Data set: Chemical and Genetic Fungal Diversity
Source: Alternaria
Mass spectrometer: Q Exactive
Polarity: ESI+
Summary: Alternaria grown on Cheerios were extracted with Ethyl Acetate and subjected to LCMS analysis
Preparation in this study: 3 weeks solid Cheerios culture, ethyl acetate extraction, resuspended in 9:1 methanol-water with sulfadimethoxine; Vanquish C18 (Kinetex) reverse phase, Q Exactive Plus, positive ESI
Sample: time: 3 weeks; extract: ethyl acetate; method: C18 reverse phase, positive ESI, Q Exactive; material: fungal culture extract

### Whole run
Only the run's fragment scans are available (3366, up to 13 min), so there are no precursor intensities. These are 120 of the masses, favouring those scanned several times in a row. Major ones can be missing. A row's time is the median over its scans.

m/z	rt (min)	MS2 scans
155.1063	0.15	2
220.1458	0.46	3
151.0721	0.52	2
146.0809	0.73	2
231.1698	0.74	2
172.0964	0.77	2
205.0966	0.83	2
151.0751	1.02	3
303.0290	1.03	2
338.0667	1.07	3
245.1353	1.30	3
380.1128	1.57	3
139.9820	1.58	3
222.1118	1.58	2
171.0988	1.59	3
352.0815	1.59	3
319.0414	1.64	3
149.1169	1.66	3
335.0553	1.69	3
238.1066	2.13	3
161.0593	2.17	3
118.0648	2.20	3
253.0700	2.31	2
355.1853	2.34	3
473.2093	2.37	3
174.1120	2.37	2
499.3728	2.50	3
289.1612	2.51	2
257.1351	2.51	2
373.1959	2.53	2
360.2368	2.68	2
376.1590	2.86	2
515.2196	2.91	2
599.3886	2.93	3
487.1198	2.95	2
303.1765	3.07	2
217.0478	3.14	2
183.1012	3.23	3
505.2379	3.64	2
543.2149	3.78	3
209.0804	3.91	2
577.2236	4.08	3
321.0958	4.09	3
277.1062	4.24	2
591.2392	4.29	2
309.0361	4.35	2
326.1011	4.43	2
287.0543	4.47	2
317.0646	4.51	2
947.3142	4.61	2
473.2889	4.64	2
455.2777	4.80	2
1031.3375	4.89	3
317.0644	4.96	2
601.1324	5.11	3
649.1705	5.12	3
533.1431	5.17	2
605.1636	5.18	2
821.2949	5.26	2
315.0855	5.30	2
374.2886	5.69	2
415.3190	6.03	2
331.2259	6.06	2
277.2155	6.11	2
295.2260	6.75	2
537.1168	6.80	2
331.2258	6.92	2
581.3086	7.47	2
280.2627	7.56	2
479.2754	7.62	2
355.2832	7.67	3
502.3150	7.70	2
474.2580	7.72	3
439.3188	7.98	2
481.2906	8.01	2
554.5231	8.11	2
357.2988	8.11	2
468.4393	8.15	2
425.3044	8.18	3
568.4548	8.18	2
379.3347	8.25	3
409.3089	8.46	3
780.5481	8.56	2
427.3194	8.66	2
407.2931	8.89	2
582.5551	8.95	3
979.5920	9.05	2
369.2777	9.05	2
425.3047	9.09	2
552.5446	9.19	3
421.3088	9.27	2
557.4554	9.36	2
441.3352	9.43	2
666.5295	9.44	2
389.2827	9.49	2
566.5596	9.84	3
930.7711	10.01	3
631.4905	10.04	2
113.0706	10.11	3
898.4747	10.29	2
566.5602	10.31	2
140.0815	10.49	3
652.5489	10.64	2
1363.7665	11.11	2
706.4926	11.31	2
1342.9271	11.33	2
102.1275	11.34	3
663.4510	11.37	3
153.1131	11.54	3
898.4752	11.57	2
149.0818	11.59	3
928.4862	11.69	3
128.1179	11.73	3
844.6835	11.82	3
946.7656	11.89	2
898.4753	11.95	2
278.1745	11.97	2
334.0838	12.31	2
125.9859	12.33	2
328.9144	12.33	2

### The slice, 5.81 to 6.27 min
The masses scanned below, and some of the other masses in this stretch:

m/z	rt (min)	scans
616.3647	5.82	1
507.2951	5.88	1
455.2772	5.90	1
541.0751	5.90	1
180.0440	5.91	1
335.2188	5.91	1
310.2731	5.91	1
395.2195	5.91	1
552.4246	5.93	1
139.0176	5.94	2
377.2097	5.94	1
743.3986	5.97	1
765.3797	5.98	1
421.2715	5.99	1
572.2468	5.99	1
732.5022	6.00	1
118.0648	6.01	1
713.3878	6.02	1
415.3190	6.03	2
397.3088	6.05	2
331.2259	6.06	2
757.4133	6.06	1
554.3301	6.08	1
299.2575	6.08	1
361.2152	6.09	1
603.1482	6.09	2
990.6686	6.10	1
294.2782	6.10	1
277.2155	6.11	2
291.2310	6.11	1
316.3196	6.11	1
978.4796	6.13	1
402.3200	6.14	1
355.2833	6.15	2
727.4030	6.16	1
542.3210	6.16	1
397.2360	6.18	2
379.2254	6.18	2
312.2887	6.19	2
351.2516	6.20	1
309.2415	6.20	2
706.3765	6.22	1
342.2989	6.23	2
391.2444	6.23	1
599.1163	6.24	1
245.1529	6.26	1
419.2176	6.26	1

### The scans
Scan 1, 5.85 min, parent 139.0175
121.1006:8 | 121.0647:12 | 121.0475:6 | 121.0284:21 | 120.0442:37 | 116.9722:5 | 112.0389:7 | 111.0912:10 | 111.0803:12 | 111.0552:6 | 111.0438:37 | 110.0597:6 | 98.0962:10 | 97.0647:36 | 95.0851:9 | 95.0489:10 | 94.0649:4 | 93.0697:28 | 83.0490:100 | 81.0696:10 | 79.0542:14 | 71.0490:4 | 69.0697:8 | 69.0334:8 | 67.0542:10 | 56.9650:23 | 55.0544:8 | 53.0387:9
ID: Probably not a sample metabolite as such: calcium adduct ion, CaC4H7N2O+. A better scan would help confirm this. Confidence 0.77.

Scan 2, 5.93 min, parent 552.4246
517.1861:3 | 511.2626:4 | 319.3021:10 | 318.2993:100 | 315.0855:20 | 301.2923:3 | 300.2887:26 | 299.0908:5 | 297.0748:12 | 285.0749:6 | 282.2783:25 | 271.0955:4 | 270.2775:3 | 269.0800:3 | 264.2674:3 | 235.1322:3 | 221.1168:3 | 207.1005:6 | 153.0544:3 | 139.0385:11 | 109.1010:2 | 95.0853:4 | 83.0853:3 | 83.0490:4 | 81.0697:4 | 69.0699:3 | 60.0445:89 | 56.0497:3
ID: Likely formula C32H57NO6 ([M+H]+, ion C32H58NO6+). Confidence 0.84.
Assigned peaks: 318.2993 C18H40NO3+; 300.2887 C18H38NO2+; 282.2783 C18H36NO+; 207.1005 C12H15O3+; 139.0385 C7H7O3+; 60.0445 C2H6NO+

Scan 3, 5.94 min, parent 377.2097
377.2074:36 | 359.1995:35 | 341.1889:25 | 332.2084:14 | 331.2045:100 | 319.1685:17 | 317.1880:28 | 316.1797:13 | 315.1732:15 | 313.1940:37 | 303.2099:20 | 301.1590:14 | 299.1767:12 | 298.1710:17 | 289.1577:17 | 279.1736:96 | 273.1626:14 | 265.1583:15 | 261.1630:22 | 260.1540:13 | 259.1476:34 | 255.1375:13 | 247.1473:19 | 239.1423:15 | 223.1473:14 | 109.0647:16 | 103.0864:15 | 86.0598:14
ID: The ion is C25H29O3+. Confidence 0.99.
Assigned peaks: 377.2074 precursor; 359.1995 C25H27O2+ (H2O lost); 341.1889 C25H25O+ (2 H2O lost); 331.2045 C24H27O+ (CH2O2 lost); 319.1685 C22H23O2+ (C3H6O lost); 315.1732 C23H23O+ (C2H6O2 lost); 313.1940 C24H25+ (CH2O2 + H2O lost); 303.2099 C23H27+ (C2H2O3 lost); 298.1710 C23H22+•; 289.1577 C21H21O+ (C4H8O2 lost); 279.1736 C20H23O+ (C5H6O2 lost); 273.1626 C21H21+; 265.1583 C19H21O+; 261.1630 C20H21+; 259.1476 C20H19+; 255.1375 C17H19O2+; 247.1473 C19H19+; 239.1423 C17H19O+; 223.1473 C17H19+; 109.0647 C7H9O+

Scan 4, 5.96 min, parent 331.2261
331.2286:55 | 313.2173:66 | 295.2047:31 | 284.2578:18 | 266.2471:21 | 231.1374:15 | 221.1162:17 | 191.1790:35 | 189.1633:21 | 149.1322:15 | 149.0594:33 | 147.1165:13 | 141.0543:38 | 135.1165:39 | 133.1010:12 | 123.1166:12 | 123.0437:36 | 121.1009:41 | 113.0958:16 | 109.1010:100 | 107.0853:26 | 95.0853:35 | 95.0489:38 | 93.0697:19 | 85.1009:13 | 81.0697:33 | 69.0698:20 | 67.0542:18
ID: Mass differences fit 2 H2O to 295.2047. Small ions: 149.1322 C11H17+, 147.1165 C11H15+, 141.0543 C7H9O3+, 135.1165 C10H15+, 133.1010 C10H13+, 123.1166 C9H15+, 123.0437 C7H7O2+, 121.1009 C9H13+, 113.0958 C7H13O+, 109.1010 C8H13+, 107.0853 C8H11+, 95.0853 C7H11+, 95.0489 C6H7O+, 93.0697 C7H9+, 85.1009 C6H13+, 81.0697 C6H9+, 69.0698 C5H9+, 67.0542 C5H7+. No confident formula. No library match.

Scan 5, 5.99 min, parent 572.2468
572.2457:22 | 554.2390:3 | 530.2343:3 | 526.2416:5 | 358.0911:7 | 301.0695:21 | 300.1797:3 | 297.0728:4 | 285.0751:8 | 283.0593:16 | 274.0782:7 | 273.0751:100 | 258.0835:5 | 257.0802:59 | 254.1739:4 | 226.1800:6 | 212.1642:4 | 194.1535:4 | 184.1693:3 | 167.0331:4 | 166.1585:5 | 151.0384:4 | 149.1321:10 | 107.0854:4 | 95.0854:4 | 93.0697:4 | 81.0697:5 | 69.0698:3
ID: The ion is C30H38NO10+. Confidence 0.97.
Assigned peaks: 572.2457 precursor; 526.2416 C29H36NO8+ (CH2O2 lost); 358.0911 C18H16NO7+; 301.0695 C16H13O6+; 285.0751 C16H13O5+; 283.0593 C16H11O5+; 273.0751 C15H13O5+; 257.0802 C15H13O4+; 254.1739 C14H24NO3+; 226.1800 C13H24NO2+; 212.1642 C12H22NO2+; 194.1535 C12H20NO+; 166.1585 C11H20N+; 151.0384 C8H7O3+; 149.1321 C11H17+; 81.0697 C6H9+

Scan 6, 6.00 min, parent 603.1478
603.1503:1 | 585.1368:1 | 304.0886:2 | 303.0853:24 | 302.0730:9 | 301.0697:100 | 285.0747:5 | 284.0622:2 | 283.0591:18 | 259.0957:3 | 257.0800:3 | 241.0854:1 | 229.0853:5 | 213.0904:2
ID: The ion is C32H27O12+. Confidence 0.98.
Assigned peaks: 603.1503 precursor; 303.0853 C16H15O6+; 301.0697 C16H13O6+; 285.0747 C16H13O5+; 283.0591 C16H11O5+; 229.0853 C14H13O3+

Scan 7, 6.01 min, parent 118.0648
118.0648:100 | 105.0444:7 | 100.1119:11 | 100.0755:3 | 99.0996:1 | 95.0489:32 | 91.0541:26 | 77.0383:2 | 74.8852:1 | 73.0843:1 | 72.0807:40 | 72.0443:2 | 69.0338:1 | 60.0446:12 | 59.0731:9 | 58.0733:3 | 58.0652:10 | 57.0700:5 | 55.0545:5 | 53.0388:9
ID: Ion formula probably C8H8N+.

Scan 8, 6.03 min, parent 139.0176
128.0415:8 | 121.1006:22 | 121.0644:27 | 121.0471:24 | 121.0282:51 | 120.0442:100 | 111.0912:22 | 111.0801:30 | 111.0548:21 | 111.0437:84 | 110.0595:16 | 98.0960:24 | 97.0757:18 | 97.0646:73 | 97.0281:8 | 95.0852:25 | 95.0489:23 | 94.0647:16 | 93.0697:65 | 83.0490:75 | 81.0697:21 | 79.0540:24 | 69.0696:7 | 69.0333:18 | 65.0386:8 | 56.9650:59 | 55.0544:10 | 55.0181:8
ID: Small ions: 65.0386 C5H5+, 55.0544 C4H7+. No confident formula. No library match.

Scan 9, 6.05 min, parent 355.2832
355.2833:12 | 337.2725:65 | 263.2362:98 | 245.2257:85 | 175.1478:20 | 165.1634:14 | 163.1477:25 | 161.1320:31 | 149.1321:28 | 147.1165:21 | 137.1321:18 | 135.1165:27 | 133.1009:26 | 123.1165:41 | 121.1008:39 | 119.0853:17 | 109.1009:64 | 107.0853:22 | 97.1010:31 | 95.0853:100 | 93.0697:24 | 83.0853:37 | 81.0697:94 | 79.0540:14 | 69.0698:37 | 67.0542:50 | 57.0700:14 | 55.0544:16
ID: Likely formula C21H38O4 ([M+H]+, ion C21H39O4+). Confidence 0.97.
Assigned peaks: 355.2833 precursor; 337.2725 C21H37O3+ (H2O lost); 263.2362 C18H31O+ (C3H8O3 lost); 245.2257 C18H29+; 175.1478 C13H19+; 165.1634 C12H21+; 163.1477 C12H19+; 161.1320 C12H17+; 149.1321 C11H17+; 147.1165 C11H15+; 137.1321 C10H17+; 135.1165 C10H15+; 133.1009 C10H13+; 123.1165 C9H15+; 121.1008 C9H13+; 119.0853 C9H11+; 109.1009 C8H13+; 107.0853 C8H11+; 97.1010 C7H13+; 95.0853 C7H11+; 93.0697 C7H9+; 83.0853 C6H11+; 81.0697 C6H9+; 79.0540 C6H7+; 69.0698 C5H9+; 67.0542 C5H7+; 57.0700 C4H9+; 55.0544 C4H7+

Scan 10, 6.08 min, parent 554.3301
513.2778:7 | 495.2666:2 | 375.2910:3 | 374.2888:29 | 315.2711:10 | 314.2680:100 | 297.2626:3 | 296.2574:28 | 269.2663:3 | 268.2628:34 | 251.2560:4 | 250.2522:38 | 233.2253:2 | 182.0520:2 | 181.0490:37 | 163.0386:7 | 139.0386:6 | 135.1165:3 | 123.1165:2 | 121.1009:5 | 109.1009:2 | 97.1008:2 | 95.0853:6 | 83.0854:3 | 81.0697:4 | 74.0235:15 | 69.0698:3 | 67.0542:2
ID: Ranked ion formulas (unconfirmed): C29H48NO9+ 0.61. Under C29H48NO9+: assigned product ions: 374.2888 C20H40NO5+, 314.2680 C18H36NO3+, 296.2574 C18H34NO2+, 268.2628 C17H34NO+, 250.2522 C17H32N+, 181.0490 C9H9O4+, 163.0386 C9H7O3+, 139.0386 C7H7O3+, 121.1009 C9H13+, 95.0853 C7H11+, 81.0697 C6H9+. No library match.

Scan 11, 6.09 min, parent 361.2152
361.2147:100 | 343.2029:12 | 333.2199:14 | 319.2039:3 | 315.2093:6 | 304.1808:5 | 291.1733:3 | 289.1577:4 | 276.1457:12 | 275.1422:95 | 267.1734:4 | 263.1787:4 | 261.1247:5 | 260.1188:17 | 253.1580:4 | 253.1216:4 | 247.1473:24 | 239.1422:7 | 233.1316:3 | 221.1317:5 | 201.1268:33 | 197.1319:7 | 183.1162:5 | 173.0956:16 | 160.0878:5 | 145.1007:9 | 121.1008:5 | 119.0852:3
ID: The ion is C25H29O2+. Confidence 0.96.
Assigned peaks: 361.2147 precursor; 333.2199 C24H29O+ (CO lost); 315.2093 C24H27+ (CH2O2 lost); 289.1577 C21H21O+ (C4H8O lost); 275.1422 C20H19O+ (C5H10O lost); 263.1787 C20H23+ (C5H6O2 lost); 260.1188 C19H16O+•; 247.1473 C19H19+; 239.1422 C17H19O+; 221.1317 C17H17+; 201.1268 C14H17O+; 197.1319 C15H17+; 183.1162 C14H15+; 173.0956 C12H13O+; 145.1007 C11H13+; 121.1008 C9H13+

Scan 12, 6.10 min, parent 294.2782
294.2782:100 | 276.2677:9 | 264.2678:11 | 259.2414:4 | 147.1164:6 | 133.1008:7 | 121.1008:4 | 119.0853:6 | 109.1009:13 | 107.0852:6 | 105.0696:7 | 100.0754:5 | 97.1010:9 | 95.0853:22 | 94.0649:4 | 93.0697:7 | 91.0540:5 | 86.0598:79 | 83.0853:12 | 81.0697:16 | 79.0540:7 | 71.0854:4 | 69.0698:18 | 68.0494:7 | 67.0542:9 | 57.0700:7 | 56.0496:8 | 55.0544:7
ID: The ion is C19H36NO+. Confidence 0.99.
Assigned peaks: 294.2782 precursor; 276.2677 C19H34N+ (H2O lost); 264.2678 C18H34N+ (CH2O lost); 259.2414 C19H31+ (H2O + NH3 lost); 147.1164 C11H15+; 133.1008 C10H13+; 121.1008 C9H13+; 119.0853 C9H11+; 109.1009 C8H13+; 107.0852 C8H11+; 105.0696 C8H9+; 100.0754 C5H10NO+; 97.1010 C7H13+; 95.0853 C7H11+; 94.0649 C6H8N+; 93.0697 C7H9+; 91.0540 C7H7+; 86.0598 C4H8NO+; 83.0853 C6H11+; 81.0697 C6H9+; 79.0540 C6H7+; 71.0854 C5H11+; 69.0698 C5H9+; 68.0494 C4H6N+; 67.0542 C5H7+; 57.0700 C4H9+; 56.0496 C3H6N+; 55.0544 C4H7+

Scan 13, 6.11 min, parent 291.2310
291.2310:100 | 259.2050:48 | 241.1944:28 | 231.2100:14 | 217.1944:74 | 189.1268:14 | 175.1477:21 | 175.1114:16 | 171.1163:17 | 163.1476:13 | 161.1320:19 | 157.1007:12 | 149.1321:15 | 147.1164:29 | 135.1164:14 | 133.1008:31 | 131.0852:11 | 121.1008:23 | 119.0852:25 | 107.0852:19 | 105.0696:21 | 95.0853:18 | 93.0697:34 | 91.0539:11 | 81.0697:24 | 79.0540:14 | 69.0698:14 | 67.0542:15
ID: The ion is C19H31O2+. Confidence 1.00.
Assigned peaks: 291.2310 precursor; 259.2050 C18H27O+ (CH4O lost); 241.1944 C18H25+; 231.2100 C17H27+ (C2H4O2 lost); 217.1944 C16H25+ (C3H6O2 lost); 189.1268 C13H17O+; 175.1477 C13H19+; 175.1114 C12H15O+; 163.1476 C12H19+; 161.1320 C12H17+; 157.1007 C12H13+; 149.1321 C11H17+; 147.1164 C11H15+; 135.1164 C10H15+; 133.1008 C10H13+; 131.0852 C10H11+; 121.1008 C9H13+; 119.0852 C9H11+; 107.0852 C8H11+; 105.0696 C8H9+; 95.0853 C7H11+; 93.0697 C7H9+; 91.0539 C7H7+; 81.0697 C6H9+; 79.0540 C6H7+; 69.0698 C5H9+; 67.0542 C5H7+

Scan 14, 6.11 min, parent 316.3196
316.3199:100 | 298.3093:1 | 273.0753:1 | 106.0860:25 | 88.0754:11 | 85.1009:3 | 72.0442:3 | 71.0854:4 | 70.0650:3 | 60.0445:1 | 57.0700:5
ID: The ion is C19H42NO2+. Confidence 1.00.
Assigned peaks: 316.3199 precursor; 85.1009 C6H13+; 71.0854 C5H11+; 57.0700 C4H9+

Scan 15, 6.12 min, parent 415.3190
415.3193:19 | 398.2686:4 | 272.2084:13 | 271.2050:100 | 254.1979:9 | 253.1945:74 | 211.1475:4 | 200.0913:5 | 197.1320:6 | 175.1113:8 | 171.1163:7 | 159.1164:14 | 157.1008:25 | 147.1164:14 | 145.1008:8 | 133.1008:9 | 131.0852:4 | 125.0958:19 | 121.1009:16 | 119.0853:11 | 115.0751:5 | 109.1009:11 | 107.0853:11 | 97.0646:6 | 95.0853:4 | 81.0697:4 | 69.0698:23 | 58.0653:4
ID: [M+H]+, C27H42O3, CC1CCC2(OC1)OC1CC3C4CC=C5CC(O)CCC5(C)C4CCC3(C)C1C2C, diosgenin [level 2]. Class: Lipids and lipid-like molecules / Prenol lipids.
Assigned peaks: 415.3193 precursor; 271.2050 C19H27O+; 253.1945 C19H25+; 211.1475 C16H19+; 197.1320 C15H17+; 175.1113 C12H15O+; 171.1163 C13H15+; 159.1164 C12H15+; 157.1008 C12H13+; 147.1164 C11H15+; 145.1008 C11H13+; 133.1008 C10H13+; 131.0852 C10H11+; 121.1009 C9H13+; 119.0853 C9H11+; 109.1009 C8H13+; 107.0853 C8H11+; 95.0853 C7H11+; 81.0697 C6H9+

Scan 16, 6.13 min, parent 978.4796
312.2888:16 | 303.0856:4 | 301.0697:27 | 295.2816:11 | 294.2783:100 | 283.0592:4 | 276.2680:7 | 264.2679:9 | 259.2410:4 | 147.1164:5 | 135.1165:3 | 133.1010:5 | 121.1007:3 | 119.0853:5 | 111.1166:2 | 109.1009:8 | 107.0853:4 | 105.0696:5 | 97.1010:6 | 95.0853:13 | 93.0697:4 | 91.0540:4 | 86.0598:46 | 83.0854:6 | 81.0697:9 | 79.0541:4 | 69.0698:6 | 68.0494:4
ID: Small ions: 147.1164 C11H15+, 133.1010 C10H13+, 109.1009 C8H13+, 105.0696 C8H9+, 97.1010 C7H13+, 95.0853 C7H11+, 86.0598 C4H8NO+, 83.0854 C6H11+, 81.0697 C6H9+, 69.0698 C5H9+. No confident formula. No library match.

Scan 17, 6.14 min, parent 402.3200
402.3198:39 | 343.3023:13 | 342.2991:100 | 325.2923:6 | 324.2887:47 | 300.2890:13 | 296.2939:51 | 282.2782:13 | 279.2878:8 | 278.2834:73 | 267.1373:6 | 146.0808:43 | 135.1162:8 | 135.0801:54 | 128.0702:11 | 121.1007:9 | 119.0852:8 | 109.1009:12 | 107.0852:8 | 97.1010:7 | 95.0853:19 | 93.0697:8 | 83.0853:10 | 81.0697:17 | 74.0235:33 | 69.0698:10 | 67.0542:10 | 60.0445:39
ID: Likely formula C22H43NO5 ([M+H]+, ion C22H44NO5+). Confidence 0.96.
Assigned peaks: 402.3198 precursor; 342.2991 C20H40NO3+ (C2H4O2 lost); 324.2887 C20H38NO2+ (C2H6O3 lost); 300.2890 C18H38NO2+; 296.2939 C19H38NO+; 282.2782 C18H36NO+; 278.2834 C19H36N+; 146.0808 C6H12NO3+; 135.1162 C10H15+; 135.0801 C9H11O+; 128.0702 C6H10NO2+; 121.1007 C9H13+; 119.0852 C9H11+; 109.1009 C8H13+; 107.0852 C8H11+; 97.1010 C7H13+; 95.0853 C7H11+; 93.0697 C7H9+; 83.0853 C6H11+; 81.0697 C6H9+; 74.0235 C2H4NO2+; 69.0698 C5H9+; 67.0542 C5H7+; 60.0445 C2H6NO+

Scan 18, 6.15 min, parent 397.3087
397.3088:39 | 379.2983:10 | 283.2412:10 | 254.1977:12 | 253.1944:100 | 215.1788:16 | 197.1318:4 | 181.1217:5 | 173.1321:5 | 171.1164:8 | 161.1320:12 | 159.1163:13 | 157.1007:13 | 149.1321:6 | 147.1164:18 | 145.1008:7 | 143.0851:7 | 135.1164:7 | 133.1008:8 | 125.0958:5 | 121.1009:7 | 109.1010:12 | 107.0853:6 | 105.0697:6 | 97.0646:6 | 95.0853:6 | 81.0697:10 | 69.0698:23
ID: The ion is C27H41O2+. Confidence 1.00.
Assigned peaks: 397.3088 precursor; 379.2983 C27H39O+ (H2O lost); 283.2412 C21H31+; 253.1944 C19H25+; 215.1788 C16H23+; 197.1318 C15H17+; 181.1217 C11H17O2+; 173.1321 C13H17+; 171.1164 C13H15+; 161.1320 C12H17+; 159.1163 C12H15+; 157.1007 C12H13+; 149.1321 C11H17+; 147.1164 C11H15+; 145.1008 C11H13+; 143.0851 C11H11+; 135.1164 C10H15+; 133.1008 C10H13+; 125.0958 C8H13O+; 121.1009 C9H13+; 109.1010 C8H13+; 107.0853 C8H11+; 105.0697 C8H9+; 97.0646 C6H9O+; 95.0853 C7H11+; 81.0697 C6H9+; 69.0698 C5H9+

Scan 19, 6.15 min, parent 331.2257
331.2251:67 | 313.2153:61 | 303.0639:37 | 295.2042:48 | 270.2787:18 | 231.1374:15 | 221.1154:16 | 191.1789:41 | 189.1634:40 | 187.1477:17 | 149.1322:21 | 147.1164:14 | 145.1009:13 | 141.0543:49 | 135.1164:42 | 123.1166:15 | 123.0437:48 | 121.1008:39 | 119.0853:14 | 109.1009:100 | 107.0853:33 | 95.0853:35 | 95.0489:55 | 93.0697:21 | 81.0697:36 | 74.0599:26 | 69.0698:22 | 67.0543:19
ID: The ion is C21H31O3+. Confidence 1.00. Class: Prenol lipids.
Assigned peaks: 331.2251 precursor; 313.2153 C21H29O2+ (H2O lost); 295.2042 C21H27O+ (2 H2O lost); 231.1374 C15H19O2+; 191.1789 C14H23+; 189.1634 C14H21+; 187.1477 C14H19+; 149.1322 C11H17+; 147.1164 C11H15+; 145.1009 C11H13+; 141.0543 C7H9O3+; 135.1164 C10H15+; 123.1166 C9H15+; 123.0437 C7H7O2+; 121.1008 C9H13+; 119.0853 C9H11+; 109.1009 C8H13+; 107.0853 C8H11+; 95.0853 C7H11+; 95.0489 C6H7O+; 93.0697 C7H9+; 81.0697 C6H9+; 69.0698 C5H9+; 67.0543 C5H7+

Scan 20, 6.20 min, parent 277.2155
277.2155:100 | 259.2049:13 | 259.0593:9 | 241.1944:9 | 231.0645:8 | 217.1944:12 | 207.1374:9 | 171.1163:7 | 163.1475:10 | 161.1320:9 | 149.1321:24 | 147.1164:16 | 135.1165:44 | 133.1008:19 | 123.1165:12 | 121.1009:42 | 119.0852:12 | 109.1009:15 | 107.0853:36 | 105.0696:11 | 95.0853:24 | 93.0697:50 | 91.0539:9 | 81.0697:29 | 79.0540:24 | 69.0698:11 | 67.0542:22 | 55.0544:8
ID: The ion is C18H29O2+. Confidence 1.00.
Assigned peaks: 277.2155 precursor; 259.2049 C18H27O+ (H2O lost); 241.1944 C18H25+ (2 H2O lost); 217.1944 C16H25+ (C2H4O2 lost); 207.1374 C13H19O2+ (C5H10 lost); 163.1475 C12H19+; 161.1320 C12H17+; 149.1321 C11H17+; 147.1164 C11H15+; 135.1165 C10H15+; 133.1008 C10H13+; 123.1165 C9H15+; 121.1009 C9H13+; 119.0852 C9H11+; 109.1009 C8H13+; 107.0853 C8H11+; 105.0696 C8H9+; 95.0853 C7H11+; 93.0697 C7H9+; 91.0539 C7H7+; 81.0697 C6H9+; 79.0540 C6H7+; 69.0698 C5H9+; 67.0542 C5H7+; 55.0544 C4H7+

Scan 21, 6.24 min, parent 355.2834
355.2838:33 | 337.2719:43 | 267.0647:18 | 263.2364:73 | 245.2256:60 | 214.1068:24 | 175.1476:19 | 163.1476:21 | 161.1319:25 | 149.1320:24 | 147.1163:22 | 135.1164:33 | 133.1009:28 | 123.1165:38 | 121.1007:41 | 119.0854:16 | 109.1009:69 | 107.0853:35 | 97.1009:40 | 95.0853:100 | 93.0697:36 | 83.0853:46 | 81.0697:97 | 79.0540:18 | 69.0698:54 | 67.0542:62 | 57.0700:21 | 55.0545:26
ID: Likely formula C21H38O4 ([M+H]+, ion C21H39O4+). Confidence 0.96.
Assigned peaks: 355.2838 precursor; 337.2719 C21H37O3+ (H2O lost); 263.2364 C18H31O+ (C3H8O3 lost); 245.2256 C18H29+; 175.1476 C13H19+; 163.1476 C12H19+; 161.1319 C12H17+; 149.1320 C11H17+; 147.1163 C11H15+; 135.1164 C10H15+; 133.1009 C10H13+; 123.1165 C9H15+; 121.1007 C9H13+; 119.0854 C9H11+; 109.1009 C8H13+; 107.0853 C8H11+; 97.1009 C7H13+; 95.0853 C7H11+; 93.0697 C7H9+; 83.0853 C6H11+; 81.0697 C6H9+; 79.0540 C6H7+; 69.0698 C5H9+; 67.0542 C5H7+; 57.0700 C4H9+; 55.0545 C4H7+

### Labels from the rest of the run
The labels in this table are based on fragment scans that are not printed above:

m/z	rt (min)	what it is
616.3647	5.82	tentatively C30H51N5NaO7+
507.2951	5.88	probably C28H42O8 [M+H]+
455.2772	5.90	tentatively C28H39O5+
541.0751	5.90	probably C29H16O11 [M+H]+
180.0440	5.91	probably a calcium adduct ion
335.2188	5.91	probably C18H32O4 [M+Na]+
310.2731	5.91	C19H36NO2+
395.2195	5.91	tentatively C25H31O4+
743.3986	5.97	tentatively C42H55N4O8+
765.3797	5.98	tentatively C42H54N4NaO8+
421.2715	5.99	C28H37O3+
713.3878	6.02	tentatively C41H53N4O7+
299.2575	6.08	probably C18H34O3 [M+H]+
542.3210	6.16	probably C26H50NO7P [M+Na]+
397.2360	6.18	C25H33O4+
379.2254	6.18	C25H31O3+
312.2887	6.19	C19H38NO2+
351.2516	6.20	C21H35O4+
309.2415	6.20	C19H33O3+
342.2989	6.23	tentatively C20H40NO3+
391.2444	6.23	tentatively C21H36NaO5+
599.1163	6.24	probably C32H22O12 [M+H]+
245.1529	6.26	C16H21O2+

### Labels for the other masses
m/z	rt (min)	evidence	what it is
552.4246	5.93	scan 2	probably C32H57NO6 [M+H]+
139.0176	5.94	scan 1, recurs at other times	probably a calcium adduct ion (perhaps background, or a peak's tail)
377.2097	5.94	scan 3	C25H29O3+
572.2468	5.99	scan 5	C30H38NO10+
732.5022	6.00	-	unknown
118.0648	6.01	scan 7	tentatively C8H8N+
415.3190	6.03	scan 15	putatively diosgenin, C27H42O3 [M+H]+
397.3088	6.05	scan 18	C27H41O2+
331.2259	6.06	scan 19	C21H31O3+
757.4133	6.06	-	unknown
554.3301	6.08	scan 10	unknown
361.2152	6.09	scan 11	C25H29O2+
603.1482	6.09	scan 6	C32H27O12+
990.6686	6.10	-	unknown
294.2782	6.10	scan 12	C19H36NO+
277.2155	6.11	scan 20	C18H29O2+
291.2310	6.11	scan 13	C19H31O2+
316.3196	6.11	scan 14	C19H42NO2+
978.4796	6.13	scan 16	unknown
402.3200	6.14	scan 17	probably C22H43NO5 [M+H]+
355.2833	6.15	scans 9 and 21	probably C21H38O4 [M+H]+
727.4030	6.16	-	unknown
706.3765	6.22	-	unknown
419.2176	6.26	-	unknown